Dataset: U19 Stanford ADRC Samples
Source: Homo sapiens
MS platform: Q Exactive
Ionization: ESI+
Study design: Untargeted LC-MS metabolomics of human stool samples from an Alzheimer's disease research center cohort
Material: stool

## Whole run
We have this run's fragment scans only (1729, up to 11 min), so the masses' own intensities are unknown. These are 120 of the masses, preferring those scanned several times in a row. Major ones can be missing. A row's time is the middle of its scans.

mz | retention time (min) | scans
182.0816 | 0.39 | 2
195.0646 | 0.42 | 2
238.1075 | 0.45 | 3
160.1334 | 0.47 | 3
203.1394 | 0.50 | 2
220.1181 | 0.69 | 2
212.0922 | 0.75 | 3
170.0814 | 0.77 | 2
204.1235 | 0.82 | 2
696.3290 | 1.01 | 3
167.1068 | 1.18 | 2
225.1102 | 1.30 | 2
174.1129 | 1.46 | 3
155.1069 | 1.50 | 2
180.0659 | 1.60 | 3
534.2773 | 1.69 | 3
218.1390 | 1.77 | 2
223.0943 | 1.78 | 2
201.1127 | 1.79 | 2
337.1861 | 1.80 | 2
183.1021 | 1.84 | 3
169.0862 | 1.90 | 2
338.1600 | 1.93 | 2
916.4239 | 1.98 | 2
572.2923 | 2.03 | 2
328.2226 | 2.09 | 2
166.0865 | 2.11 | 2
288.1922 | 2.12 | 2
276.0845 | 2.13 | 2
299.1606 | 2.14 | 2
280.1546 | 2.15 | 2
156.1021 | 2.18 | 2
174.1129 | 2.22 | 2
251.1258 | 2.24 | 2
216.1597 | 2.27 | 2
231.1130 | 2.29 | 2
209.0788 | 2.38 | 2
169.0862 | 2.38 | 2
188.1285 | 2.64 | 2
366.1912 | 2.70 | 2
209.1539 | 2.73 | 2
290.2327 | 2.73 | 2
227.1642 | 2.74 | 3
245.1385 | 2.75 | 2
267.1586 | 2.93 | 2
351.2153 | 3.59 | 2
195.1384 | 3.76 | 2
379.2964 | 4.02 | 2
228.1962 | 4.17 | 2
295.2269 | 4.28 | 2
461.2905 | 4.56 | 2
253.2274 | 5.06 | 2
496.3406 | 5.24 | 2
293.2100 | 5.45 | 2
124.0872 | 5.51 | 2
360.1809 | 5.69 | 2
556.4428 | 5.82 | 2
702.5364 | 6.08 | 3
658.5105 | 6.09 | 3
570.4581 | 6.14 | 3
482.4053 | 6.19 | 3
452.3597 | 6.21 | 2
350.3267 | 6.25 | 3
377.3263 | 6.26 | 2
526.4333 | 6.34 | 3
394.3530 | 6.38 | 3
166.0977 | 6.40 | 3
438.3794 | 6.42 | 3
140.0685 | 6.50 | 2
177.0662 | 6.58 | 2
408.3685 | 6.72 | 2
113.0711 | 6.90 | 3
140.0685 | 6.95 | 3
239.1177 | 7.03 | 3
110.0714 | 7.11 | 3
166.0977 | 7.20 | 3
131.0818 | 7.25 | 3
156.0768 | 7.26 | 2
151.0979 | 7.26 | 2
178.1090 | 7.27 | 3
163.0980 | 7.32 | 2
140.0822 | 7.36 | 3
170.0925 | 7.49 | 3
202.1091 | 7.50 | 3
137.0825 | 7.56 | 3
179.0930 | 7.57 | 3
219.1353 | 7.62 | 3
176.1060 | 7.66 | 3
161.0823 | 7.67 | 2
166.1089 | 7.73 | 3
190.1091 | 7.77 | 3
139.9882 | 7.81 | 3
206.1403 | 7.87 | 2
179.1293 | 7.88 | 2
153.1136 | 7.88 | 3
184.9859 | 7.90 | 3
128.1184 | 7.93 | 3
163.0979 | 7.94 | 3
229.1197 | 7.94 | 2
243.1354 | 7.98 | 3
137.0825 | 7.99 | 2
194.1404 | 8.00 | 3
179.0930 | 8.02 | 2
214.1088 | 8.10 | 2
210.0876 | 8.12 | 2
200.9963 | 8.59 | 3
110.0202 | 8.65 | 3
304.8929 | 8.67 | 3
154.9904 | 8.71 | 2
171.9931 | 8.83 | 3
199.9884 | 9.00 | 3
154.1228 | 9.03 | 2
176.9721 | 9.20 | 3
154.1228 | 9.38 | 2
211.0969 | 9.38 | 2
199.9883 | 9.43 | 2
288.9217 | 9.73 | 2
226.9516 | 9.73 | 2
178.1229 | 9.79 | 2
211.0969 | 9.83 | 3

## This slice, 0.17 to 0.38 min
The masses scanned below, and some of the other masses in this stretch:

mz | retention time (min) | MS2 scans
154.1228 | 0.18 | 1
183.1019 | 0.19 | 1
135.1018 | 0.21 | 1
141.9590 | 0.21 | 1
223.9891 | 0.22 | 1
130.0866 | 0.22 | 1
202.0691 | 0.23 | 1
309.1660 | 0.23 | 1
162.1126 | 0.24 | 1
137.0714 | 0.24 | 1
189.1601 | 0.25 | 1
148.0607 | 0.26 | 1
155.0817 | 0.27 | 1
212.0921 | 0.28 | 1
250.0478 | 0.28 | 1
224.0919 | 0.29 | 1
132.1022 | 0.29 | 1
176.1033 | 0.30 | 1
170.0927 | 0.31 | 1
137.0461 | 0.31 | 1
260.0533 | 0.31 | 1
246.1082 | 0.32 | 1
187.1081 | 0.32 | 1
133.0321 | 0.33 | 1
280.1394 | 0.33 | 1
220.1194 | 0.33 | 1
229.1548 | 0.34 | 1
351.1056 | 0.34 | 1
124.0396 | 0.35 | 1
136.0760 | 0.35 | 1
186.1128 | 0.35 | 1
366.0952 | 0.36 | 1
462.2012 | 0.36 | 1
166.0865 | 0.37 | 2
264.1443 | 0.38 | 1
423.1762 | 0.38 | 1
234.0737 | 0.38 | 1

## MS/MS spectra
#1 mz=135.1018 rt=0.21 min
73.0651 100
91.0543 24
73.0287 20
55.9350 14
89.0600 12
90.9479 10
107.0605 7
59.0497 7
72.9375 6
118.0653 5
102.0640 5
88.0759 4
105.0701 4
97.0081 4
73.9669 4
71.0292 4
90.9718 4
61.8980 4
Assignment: Likely formula C6H14O3 ([M+H]+, ion C6H15O3+). Confidence 0.95. Likely class: Organooxygen compounds.
Assigned peaks: 59.0497 C3H7O+ (loss of C3H8O2) | 73.0287 C3H5O2+ | 73.0651 C4H9O+ (loss of C2H6O2) | 89.0600 C4H9O2+ (loss of C2H6O)
Structure candidates for C6H14O3 [M+H]+, most likely first: 2-(2-Ethoxyethoxy)ethanol, CCOCCOCCO, p=0.62 | not listed, p=0.38

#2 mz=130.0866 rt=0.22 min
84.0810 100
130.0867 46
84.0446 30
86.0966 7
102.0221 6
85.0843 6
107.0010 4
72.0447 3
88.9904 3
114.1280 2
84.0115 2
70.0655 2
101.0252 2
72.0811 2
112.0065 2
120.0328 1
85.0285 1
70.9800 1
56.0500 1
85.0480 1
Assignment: Likely formula C6H11NO2 ([M+H]+, ion C6H12NO2+). Confidence 0.97. Likely class: Carboxylic acids and derivatives.
Assigned peaks: 84.0446 C4H6NO+ (loss of C2H6O) | 84.0810 C5H10N+ (loss of CH2O2) | 86.0966 C5H12N+ (loss of CO2) | 130.0867 C6H12NO2+ (precursor)
Structure candidates for C6H11NO2 [M+H]+, most likely first: Pipecolic acid, O=C(O)C1CCCCN1, p=0.34 | not listed, p=0.66

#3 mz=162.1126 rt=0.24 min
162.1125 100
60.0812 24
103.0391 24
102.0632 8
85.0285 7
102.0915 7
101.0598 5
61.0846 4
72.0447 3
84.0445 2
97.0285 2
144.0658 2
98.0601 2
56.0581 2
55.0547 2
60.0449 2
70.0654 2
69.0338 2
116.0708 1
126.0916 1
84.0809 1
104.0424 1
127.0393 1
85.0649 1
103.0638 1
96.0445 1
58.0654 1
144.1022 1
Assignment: Ion formula C7H16NO3+; adduct and structure open. Confidence 1.00.
Assigned peaks: 55.0547 C4H7+ | 60.0449 C2H6NO+ | 60.0812 C3H10N+ | 69.0338 C4H5O+ | 70.0654 C4H8N+ (loss of C3H8O3) | 72.0447 C3H6NO+ (loss of C4H10O2) | 84.0445 C4H6NO+ | 84.0809 C5H10N+ (loss of C2H6O3) | 85.0285 C4H5O2+ | 98.0601 C5H8NO+ | 101.0598 C5H9O2+ (loss of C2H7NO) | 102.0915 C5H12NO+ (loss of C2H4O2) | 103.0391 C4H7O3+ (loss of C3H9N) | 116.0708 C5H10NO2+ (loss of C2H6O) | 126.0916 C7H12NO+ (loss of 2 H2O) | 162.1125 C7H16NO3+ (precursor)

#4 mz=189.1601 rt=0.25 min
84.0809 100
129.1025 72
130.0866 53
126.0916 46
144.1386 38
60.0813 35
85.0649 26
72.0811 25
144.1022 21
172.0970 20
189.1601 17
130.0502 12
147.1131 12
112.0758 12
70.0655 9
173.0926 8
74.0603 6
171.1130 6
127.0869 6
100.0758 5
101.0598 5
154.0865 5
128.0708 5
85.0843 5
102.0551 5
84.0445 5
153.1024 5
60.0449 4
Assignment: Ion formula C9H21N2O2+; adduct and structure open. Confidence 1.00.
Assigned peaks: 60.0449 C2H6NO+ | 60.0813 C3H10N+ | 70.0655 C4H8N+ | 72.0811 C4H10N+ | 74.0603 C3H8NO+ | 84.0445 C4H6NO+ | 84.0809 C5H10N+ | 85.0649 C5H9O+ | 100.0758 C5H10NO+ (loss of C4H11NO) | 101.0598 C5H9O2+ (loss of C4H12N2) | 102.0551 C4H8NO2+ (loss of C5H13N) | 112.0758 C6H10NO+ | 126.0916 C7H12NO+ | 127.0869 C6H11N2O+ | 129.1025 C6H13N2O+ (loss of C3H8O) | 130.0866 C6H12NO2+ (loss of C3H9N) | 144.1022 C7H14NO2+ (loss of C2H7N) | 144.1386 C8H18NO+ (loss of CH3NO) | 147.1131 C6H15N2O2+ (loss of C3H6) | 189.1601 C9H21N2O2+ (precursor)

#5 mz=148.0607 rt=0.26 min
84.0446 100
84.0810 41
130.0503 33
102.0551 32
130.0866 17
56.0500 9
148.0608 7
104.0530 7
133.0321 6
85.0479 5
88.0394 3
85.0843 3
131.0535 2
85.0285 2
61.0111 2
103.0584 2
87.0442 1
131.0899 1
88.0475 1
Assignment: C5H9NO4, seen as [M+H]+; assigned to glutamic acid, NC(CCC(=O)O)C(=O)O. Confidence 0.99. Likely class: Carboxylic acids and derivatives.
Assigned peaks: 56.0500 C3H6N+ (loss of C2H4O4) | 84.0446 C4H6NO+ (loss of CH2O2 + H2O) | 102.0551 C4H8NO2+ (loss of CH2O2) | 130.0503 C5H8NO3+ (loss of H2O) | 148.0608 C5H10NO4+ (precursor)
Structure candidates for C5H9NO4 [M+H]+, most likely first: glutamic acid, NC(CCC(=O)O)C(=O)O, p=0.99 | not listed, p=0.01

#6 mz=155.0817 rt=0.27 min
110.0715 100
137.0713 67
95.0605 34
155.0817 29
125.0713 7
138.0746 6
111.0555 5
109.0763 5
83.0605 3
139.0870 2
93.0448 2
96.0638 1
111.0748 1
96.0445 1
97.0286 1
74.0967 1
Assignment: Likely formula C7H10N2O2 ([M+H]+, ion C7H11N2O2+). Confidence 0.98.
Assigned peaks: 95.0605 C5H7N2+ (loss of C2H4O2) | 109.0763 C6H9N2+ (loss of CH2O2) | 111.0555 C5H7N2O+ (loss of C2H4O) | 125.0713 C6H9N2O+ (loss of CH2O) | 137.0713 C7H9N2O+ (loss of H2O) | 155.0817 C7H11N2O2+ (precursor)
Structure candidates for C7H10N2O2 [M+H]+, most likely first: 3-(1-methylimidazol-4-yl)propanoic acid, Cn1cnc(CCC(=O)O)c1, p=0.13 | not listed, p=0.87

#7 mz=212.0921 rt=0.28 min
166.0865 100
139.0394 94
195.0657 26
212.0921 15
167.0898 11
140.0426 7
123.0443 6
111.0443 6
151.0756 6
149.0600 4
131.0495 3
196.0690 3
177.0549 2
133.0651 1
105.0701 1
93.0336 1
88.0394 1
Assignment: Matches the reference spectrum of methyldopa. Formula C10H13NO4, ion [M+H]+, structure CC(N)(Cc1ccc(O)c(O)c1)C(=O)O.
Assigned peaks: 88.0394 C3H6NO2+ | 105.0701 C8H9+ | 111.0443 C6H7O2+ from *c1ccc(O)c(O)c1 | 123.0443 C7H7O2+ from *Cc1ccc(O)c(O)c1 | 131.0495 C9H7O+ | 133.0651 C9H9O+ (loss of CH5NO3) | 139.0394 C7H7O3+ (loss of C3H7NO) | 149.0600 C9H9O2+ (loss of CH5NO2) | 151.0756 C9H11O2+ (loss of CH3NO2) | 166.0865 C9H12NO2+ (loss of CH2O2) | 177.0549 C10H9O3+ (loss of H2O + NH3) | 195.0657 C10H11O4+ (loss of NH3) | 212.0921 C10H14NO4+ (precursor)

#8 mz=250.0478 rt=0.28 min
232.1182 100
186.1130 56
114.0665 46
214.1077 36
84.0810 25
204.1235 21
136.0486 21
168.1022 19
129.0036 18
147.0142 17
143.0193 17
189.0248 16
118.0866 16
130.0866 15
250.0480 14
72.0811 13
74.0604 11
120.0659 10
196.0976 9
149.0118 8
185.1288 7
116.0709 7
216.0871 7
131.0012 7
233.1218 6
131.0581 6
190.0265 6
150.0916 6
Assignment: Comes out with scan 7, and together they fit one molecule, C10H13NO4, as [M+H]+ there and [M+K]+ here. Without that clue: Fragments with one fitting formula: 130.0866 C6H12NO2+, 120.0659 C4H10NO3+, 118.0866 C5H12NO2+, 116.0709 C5H10NO2+, 114.0665 C4H8N3O+, 84.0810 C5H10N+, 74.0604 C3H8NO+, 72.0811 C4H10N+. Possible markers: 84.0810 (lysine or pipecolate immonium).

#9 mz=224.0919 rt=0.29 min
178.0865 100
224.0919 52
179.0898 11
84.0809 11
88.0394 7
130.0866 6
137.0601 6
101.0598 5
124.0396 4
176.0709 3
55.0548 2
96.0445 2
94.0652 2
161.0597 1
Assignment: Likely formula C11H13NO4 ([M+H]+, ion C11H14NO4+). Confidence 0.92. Likely class: Tetrahydroisoquinolines.
Assigned peaks: 84.0809 C5H10N+ | 88.0394 C3H6NO2+ | 101.0598 C5H9O2+ | 137.0601 C8H9O2+ (loss of C3H5NO2) | 178.0865 C10H12NO2+ (loss of CH2O2) | 224.0919 C11H14NO4+ (precursor)
Structure candidates for C11H13NO4 [M+H]+, most likely first: CC1(C(=O)O)NCCc2cc(O)c(O)cc21, p=0.49 | CC1NC(C(=O)O)Cc2cc(O)c(O)cc21, p=0.14 | not listed, p=0.37

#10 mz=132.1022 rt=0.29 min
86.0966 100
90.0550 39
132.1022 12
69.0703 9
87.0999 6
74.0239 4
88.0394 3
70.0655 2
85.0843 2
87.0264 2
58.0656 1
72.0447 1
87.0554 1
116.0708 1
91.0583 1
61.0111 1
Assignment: Tentatively Leucine, CC(C)CC(N)C(=O)O or a related isomer (C6H13NO2, [M+H]+). Confidence 0.64. Likely class: Carboxylic acids and derivatives.
Assigned peaks: 69.0703 C5H9+ (loss of CH5NO2) | 74.0239 C2H4NO2+ (loss of C4H10) | 86.0966 C5H12N+ (loss of CH2O2) | 90.0550 C3H8NO2+ (loss of C3H6) | 132.1022 C6H14NO2+ (precursor)

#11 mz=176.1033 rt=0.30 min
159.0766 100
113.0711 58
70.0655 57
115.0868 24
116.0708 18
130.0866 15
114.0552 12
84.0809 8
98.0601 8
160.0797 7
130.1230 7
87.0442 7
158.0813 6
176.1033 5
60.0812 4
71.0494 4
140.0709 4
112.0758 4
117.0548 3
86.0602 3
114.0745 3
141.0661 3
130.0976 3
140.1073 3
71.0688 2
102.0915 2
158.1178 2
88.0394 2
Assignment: Level 2: Citrulline | C6H13N3O3 | [M+H]+ | NC(=O)NCCCC(N)C(=O)O.
Assigned peaks: 70.0655 C4H8N+ | 86.0602 C4H8NO+ (loss of C2H6N2O2) | 113.0711 C5H9N2O+ (loss of CH5NO2) | 114.0552 C5H8NO2+ (loss of CH6N2O) | 115.0868 C5H11N2O+ (loss of CH3NO2) | 116.0708 C5H10NO2+ from *CCCC(N)C(=O)O | 130.0976 C5H12N3O+ (loss of CH2O2) | 141.0661 C6H9N2O2+ (loss of H2O + NH3) | 159.0766 C6H11N2O3+ (loss of NH3) | 176.1033 C6H14N3O3+ (precursor)

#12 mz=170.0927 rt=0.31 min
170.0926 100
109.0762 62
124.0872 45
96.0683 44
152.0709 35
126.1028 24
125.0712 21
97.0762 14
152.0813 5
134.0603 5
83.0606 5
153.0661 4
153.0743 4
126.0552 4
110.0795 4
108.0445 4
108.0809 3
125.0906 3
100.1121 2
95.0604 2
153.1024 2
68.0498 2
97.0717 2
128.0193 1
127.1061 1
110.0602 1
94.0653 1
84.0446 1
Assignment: Formula C7H11N3O2, ion [M+H]+. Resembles 3-methylhistidine (Cn1cncc1CC(N)C(=O)O) but not peak for peak; possibly an isomer. Ambiguous: 1-Methyl-L-histidine (Cn1cnc(CC(N)C(=O)O)c1) fits too.
Assigned peaks: 68.0498 C4H6N+ | 83.0606 C4H7N2+ (loss of C3H5NO2) | 95.0604 C5H7N2+ (loss of C2H5NO2) | 97.0762 C5H9N2+ (loss of C2H3NO2) | 109.0762 C6H9N2+ (loss of CH3NO2) | 124.0872 C6H10N3+ (loss of CH2O2) | 125.0712 C6H9N2O+ (loss of CH3NO) | 126.1028 C6H12N3+ (loss of CO2) | 153.0661 C7H9N2O2+ (loss of NH3) | 170.0926 C7H12N3O2+ (precursor)

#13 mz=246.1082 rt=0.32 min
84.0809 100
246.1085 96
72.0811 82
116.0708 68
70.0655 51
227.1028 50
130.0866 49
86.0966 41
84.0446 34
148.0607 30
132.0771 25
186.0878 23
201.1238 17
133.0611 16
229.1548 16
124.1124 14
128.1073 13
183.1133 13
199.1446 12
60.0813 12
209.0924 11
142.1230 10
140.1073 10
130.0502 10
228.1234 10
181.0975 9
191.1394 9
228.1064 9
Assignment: Ion formula C9H16N3O5+; adduct and structure open. Confidence 0.96.
Assigned peaks: 60.0813 C3H10N+ | 70.0655 C4H8N+ | 72.0811 C4H10N+ | 84.0446 C4H6NO+ | 84.0809 C5H10N+ | 86.0966 C5H12N+ | 116.0708 C5H10NO2+ | 124.1124 C8H14N+ | 128.1073 C7H14NO+ | 130.0502 C5H8NO3+ | 130.0866 C6H12NO2+ | 132.0771 C4H10N3O2+ | 133.0611 C4H9N2O3+ | 140.1073 C8H14NO+ | 142.1230 C8H16NO+ | 148.0607 C5H10NO4+ (loss of C4H6N2O) | 186.0878 C7H12N3O3+ (loss of C2H4O2) | 246.1085 C9H16N3O5+ (precursor)

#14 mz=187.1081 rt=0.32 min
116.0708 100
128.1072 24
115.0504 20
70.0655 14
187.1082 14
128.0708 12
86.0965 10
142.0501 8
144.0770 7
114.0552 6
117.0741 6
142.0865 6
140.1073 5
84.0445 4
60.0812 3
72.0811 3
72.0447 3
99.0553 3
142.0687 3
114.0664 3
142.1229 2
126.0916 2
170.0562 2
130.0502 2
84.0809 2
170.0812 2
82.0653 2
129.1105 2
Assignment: Likely formula C8H14N2O3 ([M+H]+, ion C8H15N2O3+). Confidence 0.95. Likely class: Carboxylic acids and derivatives.
Assigned peaks: 70.0655 C4H8N+ | 86.0965 C5H12N+ | 114.0552 C5H8NO2+ (loss of C3H7NO) | 115.0504 C4H7N2O2+ (loss of C4H8O) | 116.0708 C5H10NO2+ (loss of C3H5NO) | 128.0708 C6H10NO2+ (loss of C2H5NO) | 128.1072 C7H14NO+ (loss of CHNO2) | 142.0501 C6H8NO3+ (loss of C2H7N) | 142.0865 C7H12NO2+ (loss of CH3NO) | 187.1082 C8H15N2O3+ (precursor)
Structure candidates for C8H14N2O3 [M+H]+, most likely first: Alanyl-proline, CC(N)C(=O)N1CCCC1C(=O)O, p=0.47 | 1-[2-(methylamino)acetyl]pyrrolidine-2-carboxylic acid, CNCC(=O)N1CCCC1C(=O)O, p=0.04 | not listed, p=0.49

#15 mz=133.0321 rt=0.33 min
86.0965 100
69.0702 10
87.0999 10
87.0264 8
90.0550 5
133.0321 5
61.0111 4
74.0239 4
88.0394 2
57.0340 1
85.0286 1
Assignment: Fragments with one fitting formula: 69.0702 C5H9+.

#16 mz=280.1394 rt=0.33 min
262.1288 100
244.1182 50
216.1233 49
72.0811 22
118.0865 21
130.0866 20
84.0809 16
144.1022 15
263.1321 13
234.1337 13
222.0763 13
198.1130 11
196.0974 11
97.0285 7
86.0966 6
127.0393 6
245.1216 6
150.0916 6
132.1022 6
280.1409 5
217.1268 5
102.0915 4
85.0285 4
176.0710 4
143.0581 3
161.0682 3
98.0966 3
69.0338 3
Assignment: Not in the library, but it fragments like a known compound (CC(C)CC(NC(C=O)C(O)C(O)C(O)CO)C(=O)O) offset by -14.0157 = -CH2. That gives C11H21NO7 ([M+H]+). The link is tentative.
Assigned peaks: 72.0811 C4H10N+ | 85.0285 C4H5O2+ | 86.0966 C5H12N+ | 97.0285 C5H5O2+ | 98.0966 C6H12N+ | 118.0865 C5H12NO2+ | 127.0393 C6H7O3+ | 132.1022 C6H14NO2+ | 144.1022 C7H14NO2+ | 150.0916 C9H12NO+ | 196.0974 C10H14NO3+ | 198.1130 C10H16NO3+ | 216.1233 C10H18NO4+ (loss of CH2O2 + H2O) | 234.1337 C10H20NO5+ (loss of CH2O2) | 244.1182 C11H18NO5+ (loss of 2 H2O) | 262.1288 C11H20NO6+ (loss of H2O) | 280.1409 C11H22NO7+ (precursor)

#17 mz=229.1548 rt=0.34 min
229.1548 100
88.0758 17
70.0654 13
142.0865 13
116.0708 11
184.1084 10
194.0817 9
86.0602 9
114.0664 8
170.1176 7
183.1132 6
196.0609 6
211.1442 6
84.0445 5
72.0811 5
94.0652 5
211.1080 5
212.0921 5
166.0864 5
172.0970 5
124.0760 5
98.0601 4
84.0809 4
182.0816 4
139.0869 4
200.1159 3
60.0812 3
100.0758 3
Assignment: Best ion formula, uncertain: C11H21N2O3+. Confidence 0.65.
Assigned peaks: 60.0812 C3H10N+ | 70.0654 C4H8N+ | 72.0811 C4H10N+ | 84.0445 C4H6NO+ | 84.0809 C5H10N+ | 86.0602 C4H8NO+ | 88.0758 C4H10NO+ | 94.0652 C6H8N+ | 98.0601 C5H8NO+ | 100.0758 C5H10NO+ | 116.0708 C5H10NO2+ | 124.0760 C7H10NO+ | 139.0869 C7H11N2O+ (loss of C4H10O2) | 142.0865 C7H12NO2+ (loss of C4H9NO) | 166.0864 C9H12NO2+ | 170.1176 C9H16NO2+ (loss of C2H5NO) | 172.0970 C8H14NO3+ (loss of C3H7N) | 183.1132 C9H15N2O2+ (loss of C2H6O) | 211.1442 C11H19N2O2+ (loss of H2O) | 229.1548 C11H21N2O3+ (precursor)

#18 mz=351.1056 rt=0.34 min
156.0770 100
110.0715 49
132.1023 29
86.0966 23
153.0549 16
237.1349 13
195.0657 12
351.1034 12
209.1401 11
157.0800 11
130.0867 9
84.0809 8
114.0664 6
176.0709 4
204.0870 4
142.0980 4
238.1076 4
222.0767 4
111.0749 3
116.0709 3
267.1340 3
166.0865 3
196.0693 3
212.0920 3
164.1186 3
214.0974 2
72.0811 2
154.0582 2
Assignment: Fragments with one fitting formula: 156.0770 C6H10N3O2+, 153.0549 C8H9O3+, 132.1023 C6H14NO2+, 130.0867 C6H12NO2+, 114.0664 C4H8N3O+, 110.0715 C5H8N3+, 86.0966 C5H12N+, 84.0809 C5H10N+. Possible markers: 110.0715 (histidine immonium), 86.0966 (leucine or isoleucine immonium).

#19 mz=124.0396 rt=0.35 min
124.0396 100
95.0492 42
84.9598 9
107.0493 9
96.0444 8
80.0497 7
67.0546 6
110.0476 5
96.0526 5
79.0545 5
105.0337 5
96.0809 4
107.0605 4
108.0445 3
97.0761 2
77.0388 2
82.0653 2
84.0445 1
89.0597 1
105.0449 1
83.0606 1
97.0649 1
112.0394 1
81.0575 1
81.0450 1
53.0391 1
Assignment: Ion formula C6H6NO2+; adduct and structure open. A better scan would help confirm this.

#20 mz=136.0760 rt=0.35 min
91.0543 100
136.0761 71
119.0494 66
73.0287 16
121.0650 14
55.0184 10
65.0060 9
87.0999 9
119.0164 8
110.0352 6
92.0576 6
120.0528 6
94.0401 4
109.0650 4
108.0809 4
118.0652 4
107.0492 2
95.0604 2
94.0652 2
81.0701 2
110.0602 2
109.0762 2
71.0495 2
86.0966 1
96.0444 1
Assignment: Ion formula C8H10NO+; adduct and structure open. May be an in-source fragment. Confidence 1.00.
Assigned peaks: 55.0184 C3H3O+ (loss of C5H7N) | 91.0543 C7H7+ (loss of CH3NO) | 109.0650 C7H9O+ (loss of HCN) | 119.0494 C8H7O+ (loss of NH3) | 136.0761 C8H10NO+ (precursor)

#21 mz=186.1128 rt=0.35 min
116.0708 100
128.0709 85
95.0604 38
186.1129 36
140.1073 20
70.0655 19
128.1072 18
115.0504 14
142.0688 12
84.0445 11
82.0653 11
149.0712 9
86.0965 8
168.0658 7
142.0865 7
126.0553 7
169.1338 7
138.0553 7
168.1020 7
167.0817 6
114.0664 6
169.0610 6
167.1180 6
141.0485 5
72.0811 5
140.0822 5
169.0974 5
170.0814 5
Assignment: Likely formula C9H15NO3 ([M+H]+, ion C9H16NO3+). Confidence 0.83.
Assigned peaks: 70.0655 C4H8N+ | 72.0811 C4H10N+ | 82.0653 C5H8N+ | 84.0445 C4H6NO+ | 86.0965 C5H12N+ | 116.0708 C5H10NO2+ (loss of C4H6O) | 126.0553 C6H8NO2+ (loss of C3H8O) | 128.0709 C6H10NO2+ (loss of C3H6O) | 128.1072 C7H14NO+ (loss of C2H2O2) | 138.0553 C7H8NO2+ | 140.1073 C8H14NO+ (loss of CH2O2) | 142.0865 C7H12NO2+ (loss of C2H4O) | 168.1020 C9H14NO2+ (loss of H2O) | 170.0814 C8H12NO3+ (loss of CH4) | 186.1129 C9H16NO3+ (precursor)
Structure candidates for C9H15NO3 [M+H]+, most likely first: CC(=O)CCN1CCCC1C(=O)O (in silico), p=0.05 | 1-(2-methylpropanoyl)pyrrolidine-2-carboxylic acid, CC(C)C(=O)N1CCCC1C(=O)O, p=0.05 | not listed, p=0.90

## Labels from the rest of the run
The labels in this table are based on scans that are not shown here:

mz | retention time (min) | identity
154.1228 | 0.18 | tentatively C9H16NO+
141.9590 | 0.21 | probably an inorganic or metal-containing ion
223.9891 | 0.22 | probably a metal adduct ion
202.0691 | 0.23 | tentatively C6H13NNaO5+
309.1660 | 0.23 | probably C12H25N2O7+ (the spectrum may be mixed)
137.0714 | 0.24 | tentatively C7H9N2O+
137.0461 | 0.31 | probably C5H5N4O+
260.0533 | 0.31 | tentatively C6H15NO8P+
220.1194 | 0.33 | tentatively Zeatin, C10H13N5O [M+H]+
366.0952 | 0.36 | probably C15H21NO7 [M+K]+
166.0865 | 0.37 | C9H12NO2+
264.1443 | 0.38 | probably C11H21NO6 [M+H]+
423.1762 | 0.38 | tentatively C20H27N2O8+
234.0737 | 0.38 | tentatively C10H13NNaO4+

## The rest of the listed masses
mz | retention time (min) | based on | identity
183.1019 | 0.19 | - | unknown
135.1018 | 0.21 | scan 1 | probably C6H14O3 [M+H]+
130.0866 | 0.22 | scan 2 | probably C6H11NO2 [M+H]+
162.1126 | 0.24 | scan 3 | C7H16NO3+
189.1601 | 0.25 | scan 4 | C9H21N2O2+
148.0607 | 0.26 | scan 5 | glutamic acid, C5H9NO4 [M+H]+
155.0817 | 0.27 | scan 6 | probably C7H10N2O2 [M+H]+
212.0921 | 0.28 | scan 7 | putatively methyldopa, C10H13NO4 [M+H]+
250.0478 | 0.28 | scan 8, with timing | probably [M+K]+ of the molecule that gives 212.0921 (putatively methyldopa)
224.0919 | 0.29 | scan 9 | probably C11H13NO4 [M+H]+
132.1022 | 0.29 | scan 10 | tentatively Leucine or an isomer, C6H13NO2 [M+H]+
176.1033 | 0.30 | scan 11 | putatively Citrulline, C6H13N3O3 [M+H]+
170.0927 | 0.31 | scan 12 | tentatively 3-methylhistidine or an isomer, C7H11N3O2 [M+H]+
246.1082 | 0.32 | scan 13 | C9H16N3O5+
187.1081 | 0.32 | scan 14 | probably C8H14N2O3 [M+H]+
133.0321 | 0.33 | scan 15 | unknown
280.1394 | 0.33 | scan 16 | probably C11H21NO7 [M+H]+
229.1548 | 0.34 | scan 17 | tentatively C11H21N2O3+
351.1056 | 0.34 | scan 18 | unknown
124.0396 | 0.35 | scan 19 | probably C6H6NO2+
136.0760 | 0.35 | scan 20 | C8H10NO+
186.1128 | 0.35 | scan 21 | probably C9H15NO3 [M+H]+
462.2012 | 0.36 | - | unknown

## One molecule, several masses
- At 0.28 min, 2 masses probably come from one molecule, putatively methyldopa (C10H13NO4): 212.0921 [M+H]+ and 250.0478 [M+K]+.